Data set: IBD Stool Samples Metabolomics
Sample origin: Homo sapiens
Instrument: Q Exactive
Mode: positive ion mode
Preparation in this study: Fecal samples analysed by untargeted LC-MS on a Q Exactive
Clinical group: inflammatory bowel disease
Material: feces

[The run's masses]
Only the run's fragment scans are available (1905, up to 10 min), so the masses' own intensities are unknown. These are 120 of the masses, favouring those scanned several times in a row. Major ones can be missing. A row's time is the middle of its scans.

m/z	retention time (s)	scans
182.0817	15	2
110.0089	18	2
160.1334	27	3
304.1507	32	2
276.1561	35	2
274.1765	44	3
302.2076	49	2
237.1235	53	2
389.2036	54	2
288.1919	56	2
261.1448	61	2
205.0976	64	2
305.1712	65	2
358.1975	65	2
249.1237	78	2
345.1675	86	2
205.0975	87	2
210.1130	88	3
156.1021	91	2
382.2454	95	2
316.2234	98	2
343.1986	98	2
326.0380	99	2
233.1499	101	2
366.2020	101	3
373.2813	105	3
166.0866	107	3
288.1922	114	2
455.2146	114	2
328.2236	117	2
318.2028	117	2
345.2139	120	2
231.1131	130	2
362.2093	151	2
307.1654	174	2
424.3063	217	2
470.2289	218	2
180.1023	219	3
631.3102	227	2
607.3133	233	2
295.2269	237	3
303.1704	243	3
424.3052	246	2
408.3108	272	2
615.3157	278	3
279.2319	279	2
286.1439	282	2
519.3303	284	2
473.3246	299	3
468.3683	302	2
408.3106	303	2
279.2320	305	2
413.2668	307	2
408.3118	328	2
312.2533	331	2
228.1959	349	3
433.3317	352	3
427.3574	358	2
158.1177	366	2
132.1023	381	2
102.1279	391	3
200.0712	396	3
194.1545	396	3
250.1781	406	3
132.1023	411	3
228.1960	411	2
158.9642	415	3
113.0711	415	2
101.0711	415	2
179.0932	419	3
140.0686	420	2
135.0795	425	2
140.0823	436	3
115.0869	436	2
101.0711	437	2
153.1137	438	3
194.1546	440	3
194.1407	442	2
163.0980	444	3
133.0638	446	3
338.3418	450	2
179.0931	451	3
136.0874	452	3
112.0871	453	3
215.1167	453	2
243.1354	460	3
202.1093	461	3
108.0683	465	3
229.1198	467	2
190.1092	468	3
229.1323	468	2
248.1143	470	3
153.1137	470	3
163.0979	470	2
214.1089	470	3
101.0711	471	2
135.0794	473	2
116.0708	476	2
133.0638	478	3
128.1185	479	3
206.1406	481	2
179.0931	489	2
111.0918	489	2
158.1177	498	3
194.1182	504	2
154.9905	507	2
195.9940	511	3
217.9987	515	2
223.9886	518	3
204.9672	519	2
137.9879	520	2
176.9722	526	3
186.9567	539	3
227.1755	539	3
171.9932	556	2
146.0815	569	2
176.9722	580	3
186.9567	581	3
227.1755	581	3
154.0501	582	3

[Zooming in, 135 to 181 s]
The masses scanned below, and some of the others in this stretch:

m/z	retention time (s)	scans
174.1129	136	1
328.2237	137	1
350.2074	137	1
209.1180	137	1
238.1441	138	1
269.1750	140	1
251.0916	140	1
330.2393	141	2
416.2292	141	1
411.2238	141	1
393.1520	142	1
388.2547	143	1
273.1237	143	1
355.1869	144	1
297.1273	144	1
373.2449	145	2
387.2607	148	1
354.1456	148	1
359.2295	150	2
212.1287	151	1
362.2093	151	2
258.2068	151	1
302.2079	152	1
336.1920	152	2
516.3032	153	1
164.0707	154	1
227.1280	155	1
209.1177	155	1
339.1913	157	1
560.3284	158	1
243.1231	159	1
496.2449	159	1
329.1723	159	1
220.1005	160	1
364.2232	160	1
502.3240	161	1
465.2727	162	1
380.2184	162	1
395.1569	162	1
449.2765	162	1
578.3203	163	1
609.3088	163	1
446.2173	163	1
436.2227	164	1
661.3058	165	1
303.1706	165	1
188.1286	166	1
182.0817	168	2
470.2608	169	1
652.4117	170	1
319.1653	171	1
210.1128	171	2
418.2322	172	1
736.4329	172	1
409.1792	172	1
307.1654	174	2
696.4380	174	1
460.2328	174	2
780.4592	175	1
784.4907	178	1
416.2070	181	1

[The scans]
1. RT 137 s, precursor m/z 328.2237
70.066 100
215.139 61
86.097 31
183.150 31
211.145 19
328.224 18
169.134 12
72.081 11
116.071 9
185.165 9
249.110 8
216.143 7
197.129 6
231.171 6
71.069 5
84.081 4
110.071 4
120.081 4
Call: Ion C16H30N3O4+, likely [M+H]+ of C16H29N3O4; structure open. Confidence 0.99.
Candidates for C16H29N3O4 [M+H]+, with the chance of each: Ile-Pro-Val, CCC(C)C(N)C(=O)N1CCCC1C(=O)NC(C(=O)O)C(C)C: 0.28; Leu-Pro-Val, CC(C)CC(N)C(=O)N1CCCC1C(=O)NC(C(=O)O)C(C)C: 0.10; CCC(C)C(NC(=O)C1CCCN1C(=O)C(N)C(C)C)C(=O)O: 0.03; none of these: 0.59
Fragment ions: 70.066 C4H8N+; 72.081 C4H10N+; 84.081 C5H10N+; 86.097 C5H12N+; 110.071 C5H8N3+; 116.071 C5H10NO2+; 120.081 C8H10N+; 169.134 C9H17N2O+ loss of C7H13NO3; 183.150 C10H19N2O+ loss of C6H11NO3; 185.165 C10H21N2O+ loss of C6H9NO3; 197.129 C10H17N2O2+ loss of C6H13NO2; 211.145 C11H19N2O2+ loss of C5H11NO2; 215.139 C10H19N2O3+ loss of C6H11NO; 231.171 C11H23N2O3+ loss of C5H7NO; 328.224 precursor

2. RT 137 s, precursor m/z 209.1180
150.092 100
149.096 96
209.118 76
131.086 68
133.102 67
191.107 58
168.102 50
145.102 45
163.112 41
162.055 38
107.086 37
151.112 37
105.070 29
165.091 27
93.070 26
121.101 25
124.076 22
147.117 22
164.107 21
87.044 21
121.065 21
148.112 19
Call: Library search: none. No formula scored well. Mass differences fit H2O to 191.107, CH2O2 to 163.112, C2H4O2 to 149.096, CH2O2 + H2O to 145.102. Fragments with one fitting formula: 164.107 C10H14NO+, 163.112 C11H15O+, 151.112 C10H15O+, 150.092 C9H12NO+, 149.096 C10H13O+, 148.112 C10H14N+, 147.117 C11H15+, 145.102 C11H13+, 133.102 C10H13+, 131.086 C10H11+, 121.101 C9H13+, 121.065 C8H9O+, 107.086 C8H11+, 105.070 C8H9+, 93.070 C7H9+, 87.044 C4H7O2+.

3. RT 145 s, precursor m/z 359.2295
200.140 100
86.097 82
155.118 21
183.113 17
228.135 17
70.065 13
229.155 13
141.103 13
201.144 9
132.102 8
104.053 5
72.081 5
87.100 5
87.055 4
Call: Tentatively Asn-Leu-Ile, CCC(C)C(NC(=O)C(CC(C)C)NC(=O)C(N)CC(N)=O)C(=O)O or a related isomer (C16H30N4O5, [M+H]+). Confidence 0.52. Likely class: Polypeptides.
Fragment ions: 70.065 C4H8N+; 72.081 C4H10N+; 86.097 C5H12N+; 87.055 C3H7N2O+; 132.102 C6H14NO2+; 141.103 C7H13N2O+; 155.118 C8H15N2O+; 183.113 C9H15N2O2+ loss of C7H16N2O3; 200.140 C9H18N3O2+ loss of C7H13NO3; 228.135 C10H18N3O3+ loss of C6H13NO2; 229.155 C11H21N2O3+ loss of C5H10N2O2

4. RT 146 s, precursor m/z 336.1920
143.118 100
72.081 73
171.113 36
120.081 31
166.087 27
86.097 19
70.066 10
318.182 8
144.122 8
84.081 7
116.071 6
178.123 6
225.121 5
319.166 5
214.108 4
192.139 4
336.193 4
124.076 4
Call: Tentatively Ala-Val-Phe, CC(N)C(=O)NC(C(=O)NC(Cc1ccccc1)C(=O)O)C(C)C or a related isomer (C17H25N3O4, [M+H]+). Confidence 0.53. Likely class: Polypeptides.
Candidates for C17H25N3O4 [M+H]+, with the chance of each: Ala-Val-Phe, CC(N)C(=O)NC(C(=O)NC(Cc1ccccc1)C(=O)O)C(C)C: 0.25; Val-Ala-Phe, CC(NC(=O)C(N)C(C)C)C(=O)NC(Cc1ccccc1)C(=O)O: 0.07; none of these: 0.68
Fragment ions: 70.066 C4H8N+; 72.081 C4H10N+; 84.081 C5H10N+; 86.097 C5H12N+; 116.071 C5H10NO2+; 120.081 C8H10N+; 124.076 C7H10NO+; 143.118 C7H15N2O+ loss of C10H11NO3; 166.087 C9H12NO2+ loss of C8H14N2O2; 171.113 C8H15N2O2+ loss of C9H11NO2; 178.123 C11H16NO+ loss of C6H10N2O3; 192.139 C12H18NO+ loss of C5H8N2O3; 214.108 C10H16NO4+ loss of C7H10N2; 318.182 C17H24N3O3+ loss of H2O; 319.166 C17H23N2O4+ loss of NH3; 336.193 precursor

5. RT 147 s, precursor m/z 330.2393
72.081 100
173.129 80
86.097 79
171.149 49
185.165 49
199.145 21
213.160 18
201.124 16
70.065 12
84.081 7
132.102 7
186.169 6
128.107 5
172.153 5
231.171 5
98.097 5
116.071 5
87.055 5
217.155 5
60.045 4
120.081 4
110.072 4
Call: Tentatively Val-Val-Ile, CCC(C)C(NC(=O)C(NC(=O)C(N)C(C)C)C(C)C)C(=O)O or a related isomer (C16H31N3O4, [M+H]+). Confidence 0.52.
Candidates for C16H31N3O4 [M+H]+, with the chance of each: Val-Val-Ile, CCC(C)C(NC(=O)C(NC(=O)C(N)C(C)C)C(C)C)C(=O)O: 0.21; Val-Ile-Val, CCC(C)C(NC(=O)C(N)C(C)C)C(=O)NC(C(=O)O)C(C)C: 0.13; none of these: 0.66
Fragment ions: 60.045 C2H6NO+; 70.065 C4H8N+; 72.081 C4H10N+; 84.081 C5H10N+; 86.097 C5H12N+; 87.055 C3H7N2O+; 98.097 C6H12N+; 110.072 C5H8N3+; 116.071 C5H10NO2+; 120.081 C8H10N+; 128.107 C7H14NO+; 132.102 C6H14NO2+ loss of C10H18N2O2; 171.149 C9H19N2O+ loss of C7H13NO3; 173.129 C8H17N2O2+ loss of C8H15NO2; 185.165 C10H21N2O+ loss of C6H11NO3; 199.145 C10H19N2O2+ loss of C6H13NO2; 201.124 C9H17N2O3+ loss of C7H15NO; 213.160 C11H21N2O2+ loss of C5H11NO2; 217.155 C10H21N2O3+ loss of C6H11NO; 231.171 C11H23N2O3+ loss of C5H9NO

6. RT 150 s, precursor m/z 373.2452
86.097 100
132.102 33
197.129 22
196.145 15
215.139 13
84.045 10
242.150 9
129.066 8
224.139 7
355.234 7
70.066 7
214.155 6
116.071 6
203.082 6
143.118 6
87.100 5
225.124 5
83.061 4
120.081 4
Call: Tentatively Gln-Leu-Ile, CCC(C)C(NC(=O)C(CC(C)C)NC(=O)C(N)CCC(N)=O)C(=O)O or a related isomer (C17H32N4O5, [M+H]+). Confidence 0.51. Likely class: Carboxylic acids and derivatives.
Fragment ions: 70.066 C4H8N+; 83.061 C4H7N2+; 84.045 C4H6NO+; 86.097 C5H12N+; 116.071 C5H10NO2+; 120.081 C8H10N+; 129.066 C5H9N2O2+; 132.102 C6H14NO2+; 143.118 C7H15N2O+; 196.145 C10H18N3O+ loss of C7H15NO4; 197.129 C10H17N2O2+ loss of C7H16N2O3; 203.082 C11H11N2O2+; 214.155 C10H20N3O2+ loss of C7H13NO3; 215.139 C10H19N2O3+ loss of C7H14N2O2; 224.139 C11H18N3O2+ loss of C6H15NO3; 225.124 C11H17N2O3+ loss of C6H16N2O2; 242.150 C11H20N3O3+ loss of C6H13NO2; 355.234 C17H31N4O4+ loss of H2O

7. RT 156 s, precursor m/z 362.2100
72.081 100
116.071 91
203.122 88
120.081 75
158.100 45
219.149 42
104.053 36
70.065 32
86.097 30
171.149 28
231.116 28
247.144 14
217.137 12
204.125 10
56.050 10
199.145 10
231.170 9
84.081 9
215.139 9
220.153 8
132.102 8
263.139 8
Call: Ion C16H32N3O4S+, likely [M+H]+ of C16H31N3O4S; structure open. A better scan would help confirm this. Confidence 0.71.
Candidates for C16H31N3O4S [M+H]+, with the chance of each: Met-Ile-Val, CCC(C)C(NC(=O)C(N)CCSC)C(=O)NC(C(=O)O)C(C)C: 0.08; Met-Leu-Val, CSCCC(N)C(=O)NC(CC(C)C)C(=O)NC(C(=O)O)C(C)C: 0.07; none of these: 0.85
Fragment ions: 56.050 C3H6N+; 70.065 C4H8N+; 72.081 C4H10N+; 84.081 C5H10N+; 86.097 C5H12N+; 104.053 C4H10NS+; 116.071 C5H10NO2+; 120.081 C8H10N+; 132.102 C6H14NO2+; 158.100 C8H16NS+; 171.149 C9H19N2O+ loss of C7H13NO3S; 199.145 C10H19N2O2+ loss of C6H13NO2S; 203.122 C9H19N2OS+ loss of C7H13NO3; 215.139 C10H19N2O3+ loss of C6H13NOS; 217.137 C10H21N2OS+ loss of C6H11NO3; 219.149 C13H19N2O+; 231.116 C10H19N2O2S+ loss of C6H13NO2; 231.170 C11H23N2O3+ loss of C5H9NOS; 247.144 C14H19N2O2+

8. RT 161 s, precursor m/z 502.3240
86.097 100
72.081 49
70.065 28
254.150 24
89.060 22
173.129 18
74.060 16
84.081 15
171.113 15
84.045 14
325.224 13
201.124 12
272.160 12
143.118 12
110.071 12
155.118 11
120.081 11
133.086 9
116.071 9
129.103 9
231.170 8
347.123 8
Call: Best ion formula, uncertain: C23H44N5O7+. Confidence 0.69.
Fragment ions: 70.065 C4H8N+; 72.081 C4H10N+; 74.060 C3H8NO+; 84.045 C4H6NO+; 84.081 C5H10N+; 86.097 C5H12N+; 89.060 C4H9O2+; 110.071 C5H8N3+; 116.071 C5H10NO2+; 120.081 C8H10N+; 129.103 C6H13N2O+; 133.086 C6H13O3+; 143.118 C7H15N2O+; 155.118 C8H15N2O+; 171.113 C8H15N2O2+; 173.129 C8H17N2O2+; 201.124 C9H17N2O3+; 231.170 C11H23N2O3+; 254.150 C12H20N3O3+; 272.160 C12H22N3O4+; 325.224 C16H29N4O3+ loss of C7H15NO4

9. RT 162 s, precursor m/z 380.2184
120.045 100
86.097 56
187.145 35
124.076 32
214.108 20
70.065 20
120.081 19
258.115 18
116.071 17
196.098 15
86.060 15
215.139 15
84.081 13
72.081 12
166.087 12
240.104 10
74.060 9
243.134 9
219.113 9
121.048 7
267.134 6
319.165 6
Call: Tentatively Thr-Ile-Phe, CCC(C)C(NC(=O)C(N)C(C)O)C(=O)NC(Cc1ccccc1)C(=O)O or a related isomer (C19H29N3O5, [M+H]+). Confidence 0.52. Likely class: Polypeptides.
Fragment ions: 70.065 C4H8N+; 72.081 C4H10N+; 74.060 C3H8NO+; 84.081 C5H10N+; 86.060 C4H8NO+; 86.097 C5H12N+; 116.071 C5H10NO2+; 120.045 C7H6NO+; 120.081 C8H10N+; 124.076 C7H10NO+; 166.087 C9H12NO2+; 187.145 C9H19N2O2+ loss of C10H11NO3; 196.098 C10H14NO3+ loss of C9H16N2O2; 214.108 C10H16NO4+ loss of C9H14N2O; 215.139 C10H19N2O3+ loss of C9H11NO2; 219.113 C12H15N2O2+ loss of C7H15NO3; 243.134 C11H19N2O4+ loss of C8H11NO; 267.134 C13H19N2O4+ loss of C6H11NO; 319.165 C17H23N2O4+ loss of C2H7NO

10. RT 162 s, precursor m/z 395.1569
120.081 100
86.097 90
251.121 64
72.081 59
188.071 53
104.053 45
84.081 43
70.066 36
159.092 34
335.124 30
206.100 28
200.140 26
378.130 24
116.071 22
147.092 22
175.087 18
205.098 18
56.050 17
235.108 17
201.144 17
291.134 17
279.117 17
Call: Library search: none. Formula candidates: C18H27N4O2S2+ 0.19. Mass differences fit NH3 to 378.130. Fragments with one fitting formula: 159.092 C10H11N2+, 147.092 C9H11N2+, 120.081 C8H10N+, 116.071 C5H10NO2+, 86.097 C5H12N+, 84.081 C5H10N+, 72.081 C4H10N+, 70.066 C4H8N+, 56.050 C3H6N+. Commonly read as 159.092 (tryptophan immonium), 120.081 (phenylalanine immonium), 86.097 (leucine or isoleucine immonium), though other structures fit.

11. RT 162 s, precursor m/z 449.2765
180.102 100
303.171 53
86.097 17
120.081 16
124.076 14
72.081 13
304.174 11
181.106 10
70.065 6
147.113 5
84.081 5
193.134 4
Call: Best ion formula, uncertain: C23H37N4O5+. Another ion of the same compound would help confirm this. Confidence 0.59.
Fragment ions: 70.065 C4H8N+; 72.081 C4H10N+; 84.081 C5H10N+; 86.097 C5H12N+; 120.081 C8H10N+; 124.076 C7H10NO+; 147.113 C6H15N2O2+; 180.102 C10H14NO2+; 193.134 C11H17N2O+; 303.171 C17H23N2O3+ loss of C6H14N2O2

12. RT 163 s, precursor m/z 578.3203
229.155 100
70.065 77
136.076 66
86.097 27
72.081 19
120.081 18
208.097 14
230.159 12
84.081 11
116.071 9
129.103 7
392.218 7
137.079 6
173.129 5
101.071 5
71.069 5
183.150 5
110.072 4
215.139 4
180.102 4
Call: Ion C28H44N5O8+, likely [M+H]+ of C28H43N5O8; structure open. Confidence 0.81. Likely class: Polypeptides.
Fragment ions: 70.065 C4H8N+; 72.081 C4H10N+; 84.081 C5H10N+; 86.097 C5H12N+; 101.071 C4H9N2O+; 110.072 C5H8N3+; 116.071 C5H10NO2+; 120.081 C8H10N+; 129.103 C6H13N2O+; 136.076 C8H10NO+; 173.129 C8H17N2O2+; 180.102 C10H14NO2+; 183.150 C10H19N2O+; 208.097 C11H14NO3+; 215.139 C10H19N2O3+; 229.155 C11H21N2O3+; 392.218 C20H30N3O5+ loss of C8H14N2O3

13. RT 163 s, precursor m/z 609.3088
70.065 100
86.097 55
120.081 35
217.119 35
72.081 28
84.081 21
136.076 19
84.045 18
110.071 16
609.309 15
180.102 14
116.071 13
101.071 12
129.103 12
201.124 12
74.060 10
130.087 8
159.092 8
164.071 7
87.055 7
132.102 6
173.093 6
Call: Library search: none. No formula scored well. Fragments with one fitting formula: 173.093 C7H13N2O3+, 159.092 C10H11N2+, 136.076 C8H10NO+, 132.102 C6H14NO2+, 130.087 C6H12NO2+, 129.103 C6H13N2O+, 120.081 C8H10N+, 116.071 C5H10NO2+, 110.071 C5H8N3+, 101.071 C4H9N2O+, 87.055 C3H7N2O+, 86.097 C5H12N+, 84.081 C5H10N+, 84.045 C4H6NO+, 74.060 C3H8NO+, 72.081 C4H10N+, 70.065 C4H8N+. Commonly read as 136.076 (tyrosine immonium), 120.081 (phenylalanine immonium), 110.071 (histidine immonium), though other structures fit.

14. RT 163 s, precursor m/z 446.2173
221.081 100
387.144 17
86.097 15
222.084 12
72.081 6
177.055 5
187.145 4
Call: Best ion formula, uncertain: C24H32NO7+. Confidence 0.60.
Fragment ions: 72.081 C4H10N+; 86.097 C5H12N+; 177.055 C10H9O3+; 221.081 C12H13O4+; 387.144 C21H23O7+ loss of C3H9N

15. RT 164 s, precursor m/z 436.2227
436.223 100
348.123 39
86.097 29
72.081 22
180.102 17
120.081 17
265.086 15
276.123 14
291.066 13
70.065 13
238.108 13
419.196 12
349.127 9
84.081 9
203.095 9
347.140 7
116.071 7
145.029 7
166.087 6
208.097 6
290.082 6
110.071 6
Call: Best ion formula, uncertain: C25H30N3O4+. A better scan would help confirm this. Confidence 0.66.
Candidates for C25H29N3O4 [M+H]+, with the chance of each: Cadabicine, O=C1C=Cc2ccc(O)c(c2)Oc2ccc(cc2)C=CC(=O)NCCCNCCCCN1: 0.23; O=C1C=Cc2ccc(cc2)Oc2cc(ccc2O)C=CC(=O)NCCCNCCCCN1 (in silico): 0.05; none of these: 0.72
Fragment ions: 70.065 C4H8N+; 72.081 C4H10N+; 84.081 C5H10N+; 86.097 C5H12N+; 110.071 C5H8N3+; 116.071 C5H10NO2+; 120.081 C8H10N+; 145.029 C9H5O2+; 166.087 C9H12NO2+; 180.102 C10H14NO2+; 203.095 C12H13NO2+•; 208.097 C11H14NO3+; 238.108 C12H16NO4+ loss of C13H14N2; 265.086 C17H13O3+ loss of C8H17N3O; 276.123 C15H18NO4+ loss of C10H12N2; 290.082 C18H12NO3+ loss of C7H18N2O; 291.066 C18H11O4+ loss of C7H19N3; 347.140 C21H19N2O3+ loss of C4H11NO; 348.123 C21H18NO4+ loss of C4H12N2; 419.196 C25H27N2O4+ loss of NH3; 436.223 precursor

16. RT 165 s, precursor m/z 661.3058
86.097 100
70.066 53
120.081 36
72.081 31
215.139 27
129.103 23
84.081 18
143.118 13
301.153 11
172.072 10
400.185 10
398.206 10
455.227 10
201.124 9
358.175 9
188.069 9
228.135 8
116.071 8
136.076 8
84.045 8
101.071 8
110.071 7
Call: Ion C30H46N4NaO11+, likely [M+Na]+ of C30H46N4O11; structure open. Another ion of the same compound would help confirm this. Confidence 0.90.
Fragment ions: 70.066 C4H8N+; 72.081 C4H10N+; 84.045 C4H6NO+; 84.081 C5H10N+; 86.097 C5H12N+; 101.071 C4H9N2O+; 110.071 C5H8N3+; 116.071 C5H10NO2+; 120.081 C8H10N+; 129.103 C6H13N2O+; 136.076 C8H10NO+; 143.118 C7H15N2O+; 172.072 C6H10N3O3+; 188.069 C9H11NNaO2+; 201.124 C9H17N2O3+; 215.139 C10H19N2O3+; 228.135 C10H18N3O3+; 301.153 C15H22N2NaO3+; 358.175 C17H25N3NaO4+; 398.206 C20H29N3NaO4+; 400.185 C19H27N3NaO5+

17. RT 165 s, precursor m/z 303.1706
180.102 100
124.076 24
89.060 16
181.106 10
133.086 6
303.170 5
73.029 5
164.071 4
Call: Best ion formula, uncertain: C17H23N2O3+. Confidence 0.53.
Fragment ions: 73.029 C3H5O2+; 124.076 C7H10NO+ loss of C10H13NO2; 164.071 C9H10NO2+ loss of C8H13NO; 180.102 C10H14NO2+ loss of C7H9NO; 303.170 precursor

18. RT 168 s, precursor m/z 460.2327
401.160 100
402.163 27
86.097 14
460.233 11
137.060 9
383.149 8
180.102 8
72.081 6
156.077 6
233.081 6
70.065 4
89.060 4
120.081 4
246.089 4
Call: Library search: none. Formula candidates: C25H34NO7+ 0.19. Mass differences fit C3H9N to 401.160. Fragments with one fitting formula: 156.077 C6H10N3O2+, 137.060 C8H9O2+, 86.097 C5H12N+, 72.081 C4H10N+.

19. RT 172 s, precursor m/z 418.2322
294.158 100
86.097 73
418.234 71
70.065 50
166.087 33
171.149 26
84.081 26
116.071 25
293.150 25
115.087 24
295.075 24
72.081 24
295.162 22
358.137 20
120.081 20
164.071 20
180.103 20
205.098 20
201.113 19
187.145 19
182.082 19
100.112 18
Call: Best ion formula, uncertain: C20H33N3NaO5+. Another ion of the same compound would help confirm this. Confidence 0.68.
Fragment ions: 70.065 C4H8N+; 72.081 C4H10N+; 84.081 C5H10N+; 86.097 C5H12N+; 100.112 C6H14N+; 115.087 C5H11N2O+; 116.071 C5H10NO2+; 120.081 C8H10N+; 164.071 C9H10NO2+; 166.087 C9H12NO2+; 171.149 C9H19N2O+; 180.103 C10H14NO2+; 182.082 C9H12NO3+; 187.145 C9H19N2O2+; 201.113 C10H17O4+; 205.098 C11H13N2O2+; 293.150 C15H21N2O4+ loss of C5H12NNaO; 294.158 C15H22N2O4+•; 418.234 precursor

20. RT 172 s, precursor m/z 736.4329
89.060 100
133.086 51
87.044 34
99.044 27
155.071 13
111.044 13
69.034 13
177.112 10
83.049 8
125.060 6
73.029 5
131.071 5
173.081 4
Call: Ion C32H66NO17+, likely [M+NH4]+ of C32H62O17; structure open. Confidence 0.88.
Candidates for C32H62O17 [M+NH4]+, with the chance of each: OCCOCCOCCOCCOCCOCCOCCOC1COC2C(OCCOCCOCCOCCOCCOCCO)COC12 (in silico): 0.12; none of these: 0.88
Fragment ions: 69.034 C4H5O+; 73.029 C3H5O2+; 83.049 C5H7O+; 87.044 C4H7O2+; 89.060 C4H9O2+; 99.044 C5H7O2+; 111.044 C6H7O2+; 125.060 C7H9O2+; 131.071 C6H11O3+; 133.086 C6H13O3+; 155.071 C8H11O3+; 173.081 C8H13O4+; 177.112 C8H17O4+

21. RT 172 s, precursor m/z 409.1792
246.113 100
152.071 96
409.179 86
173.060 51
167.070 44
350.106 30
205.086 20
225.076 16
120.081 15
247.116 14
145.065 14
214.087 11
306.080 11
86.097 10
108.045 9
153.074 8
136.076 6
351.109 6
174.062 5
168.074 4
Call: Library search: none. Formula candidates: C20H29N2O5S+ 0.64. Top candidate: [M+H]+ of C20H28N2O5S. Assuming C20H29N2O5S+: assigned product ions: 350.106 C17H20NO5S+, 306.080 C15H16NO4S+, 246.113 C14H16NO3+, 225.076 C11H13O5+, 214.087 C13H12NO2+, 205.086 C12H13O3+, 173.060 C11H9O2+, 167.070 C9H11O3+, 152.071 C8H10NO2+, 145.065 C10H9O+, 136.076 C8H10NO+, 120.081 C8H10N+, 108.045 C6H6NO+, 86.097 C5H12N+. Mass differences fit C3H9N to 350.106.

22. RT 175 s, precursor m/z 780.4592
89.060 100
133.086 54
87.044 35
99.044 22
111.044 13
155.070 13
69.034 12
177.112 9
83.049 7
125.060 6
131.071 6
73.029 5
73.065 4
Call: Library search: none. No formula scored well. Fragments with one fitting formula: 155.070 C8H11O3+, 133.086 C6H13O3+, 131.071 C6H11O3+, 125.060 C7H9O2+, 111.044 C6H7O2+, 99.044 C5H7O2+, 89.060 C4H9O2+, 87.044 C4H7O2+, 83.049 C5H7O+, 73.029 C3H5O2+, 69.034 C4H5O+. Commonly read as 133.086 (polyethylene glycol unit), 89.060 (polyethylene glycol unit), though other structures fit.

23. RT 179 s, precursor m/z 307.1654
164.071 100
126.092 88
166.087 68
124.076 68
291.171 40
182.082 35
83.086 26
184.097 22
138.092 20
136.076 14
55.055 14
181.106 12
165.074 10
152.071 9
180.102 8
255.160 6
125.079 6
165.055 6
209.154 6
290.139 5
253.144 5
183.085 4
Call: The ion is C16H23N2O4+. A better scan would help confirm this. Confidence 0.94.
Fragment ions: 55.055 C4H7+; 83.086 C6H11+; 124.076 C7H10NO+ loss of C9H13NO3; 126.092 C7H12NO+ loss of C9H11NO3; 136.076 C8H10NO+ loss of C8H13NO3; 138.092 C8H12NO+ loss of C8H11NO3; 152.071 C8H10NO2+ loss of C8H13NO2; 164.071 C9H10NO2+ loss of C7H13NO2; 165.055 C9H9O3+ loss of C7H14N2O; 166.087 C9H12NO2+ loss of C7H11NO2; 180.102 C10H14NO2+ loss of C6H9NO2; 182.082 C9H12NO3+ loss of C7H11NO; 184.097 C9H14NO3+ loss of C7H9NO; 209.154 C13H21O2+ loss of C3H2N2O2; 253.144 C14H21O4+ loss of C2H2N2; 290.139 C16H20NO4+ loss of NH3

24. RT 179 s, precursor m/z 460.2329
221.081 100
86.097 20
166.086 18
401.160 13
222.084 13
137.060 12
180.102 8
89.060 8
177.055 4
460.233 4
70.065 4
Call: Best ion formula, uncertain: C25H34NO7+. Confidence 0.66.
Candidates for C25H34NO7 [M]+, with the chance of each: COc1cc(CC(CO)Oc2ccc(C=CC(=O)OCC[N+](C)(C)C)cc2OC)ccc1O (in silico): 0.11; none of these: 0.89
Fragment ions: 70.065 C4H8N+; 86.097 C5H12N+; 137.060 C8H9O2+; 166.086 C9H12NO2+; 177.055 C10H9O3+; 180.102 C10H14NO2+; 221.081 C12H13O4+; 401.160 C22H25O7+ loss of C3H9N; 460.233 precursor

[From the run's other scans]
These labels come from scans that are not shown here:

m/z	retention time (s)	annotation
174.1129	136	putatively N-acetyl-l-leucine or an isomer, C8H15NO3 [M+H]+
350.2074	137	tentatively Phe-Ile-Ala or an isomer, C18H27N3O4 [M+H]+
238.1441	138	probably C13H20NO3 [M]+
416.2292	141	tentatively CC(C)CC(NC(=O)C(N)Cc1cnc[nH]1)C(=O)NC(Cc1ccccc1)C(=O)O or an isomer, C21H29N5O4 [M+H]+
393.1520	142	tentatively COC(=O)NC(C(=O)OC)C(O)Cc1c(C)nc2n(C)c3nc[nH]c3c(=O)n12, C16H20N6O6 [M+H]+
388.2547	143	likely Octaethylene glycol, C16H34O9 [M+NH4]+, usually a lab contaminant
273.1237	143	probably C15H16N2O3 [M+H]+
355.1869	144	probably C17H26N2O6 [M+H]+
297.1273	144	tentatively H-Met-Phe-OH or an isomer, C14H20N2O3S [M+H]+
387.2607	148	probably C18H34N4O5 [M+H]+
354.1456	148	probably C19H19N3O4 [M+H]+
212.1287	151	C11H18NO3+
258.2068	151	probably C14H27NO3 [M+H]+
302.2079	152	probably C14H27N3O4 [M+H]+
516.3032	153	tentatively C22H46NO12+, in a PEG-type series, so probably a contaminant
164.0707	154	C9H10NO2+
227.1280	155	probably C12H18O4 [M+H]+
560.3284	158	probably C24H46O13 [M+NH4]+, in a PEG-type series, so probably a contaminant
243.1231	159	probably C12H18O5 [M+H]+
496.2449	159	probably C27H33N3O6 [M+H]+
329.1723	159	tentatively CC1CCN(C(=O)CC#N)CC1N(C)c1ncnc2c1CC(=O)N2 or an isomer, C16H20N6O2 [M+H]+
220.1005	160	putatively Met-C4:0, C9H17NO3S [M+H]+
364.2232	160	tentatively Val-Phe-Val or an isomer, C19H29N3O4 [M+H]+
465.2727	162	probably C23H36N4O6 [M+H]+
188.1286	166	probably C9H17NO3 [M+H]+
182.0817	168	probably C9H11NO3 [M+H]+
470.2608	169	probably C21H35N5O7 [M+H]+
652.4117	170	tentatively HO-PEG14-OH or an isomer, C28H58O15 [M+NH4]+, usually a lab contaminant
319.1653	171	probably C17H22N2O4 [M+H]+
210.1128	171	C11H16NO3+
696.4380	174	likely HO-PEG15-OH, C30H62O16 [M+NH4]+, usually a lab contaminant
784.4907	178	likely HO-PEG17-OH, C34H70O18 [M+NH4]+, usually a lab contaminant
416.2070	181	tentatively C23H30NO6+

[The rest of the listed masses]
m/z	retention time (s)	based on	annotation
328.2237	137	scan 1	probably C16H29N3O4 [M+H]+
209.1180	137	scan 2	unknown
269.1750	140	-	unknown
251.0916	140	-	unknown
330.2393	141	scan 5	tentatively Val-Val-Ile or an isomer, C16H31N3O4 [M+H]+
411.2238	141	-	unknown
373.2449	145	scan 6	tentatively Gln-Leu-Ile or an isomer, C17H32N4O5 [M+H]+
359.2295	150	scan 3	tentatively Asn-Leu-Ile or an isomer, C16H30N4O5 [M+H]+
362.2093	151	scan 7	probably C16H31N3O4S [M+H]+
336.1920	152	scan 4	tentatively Ala-Val-Phe or an isomer, C17H25N3O4 [M+H]+
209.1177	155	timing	probably [M+H-H2O]+ of the molecule that gives 227.1280 (C12H18O4)
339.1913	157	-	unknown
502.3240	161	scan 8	tentatively C23H44N5O7+
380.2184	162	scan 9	tentatively Thr-Ile-Phe or an isomer, C19H29N3O5 [M+H]+
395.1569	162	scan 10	unknown
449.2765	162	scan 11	tentatively C23H37N4O5+
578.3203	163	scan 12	probably C28H43N5O8 [M+H]+
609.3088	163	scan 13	unknown
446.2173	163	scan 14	tentatively C24H32NO7+
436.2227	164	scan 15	tentatively C25H30N3O4+
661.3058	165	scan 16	probably C30H46N4O11 [M+Na]+
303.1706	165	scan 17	tentatively C17H23N2O3+
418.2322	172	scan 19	tentatively C20H33N3NaO5+
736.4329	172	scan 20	probably C32H62O17 [M+NH4]+, in a PEG-type series, so probably a contaminant
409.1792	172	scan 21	unknown
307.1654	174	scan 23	probably C16H23N2O4+
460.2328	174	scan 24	tentatively C25H34NO7+
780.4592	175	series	likely an ethoxylated polymer, one of a series 44.026 Da apart in neutral mass

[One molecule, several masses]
- At 155 s, 2 masses probably come from one molecule, C12H18O4: 227.1280 [M+H]+ and 209.1177 [M+H-H2O]+.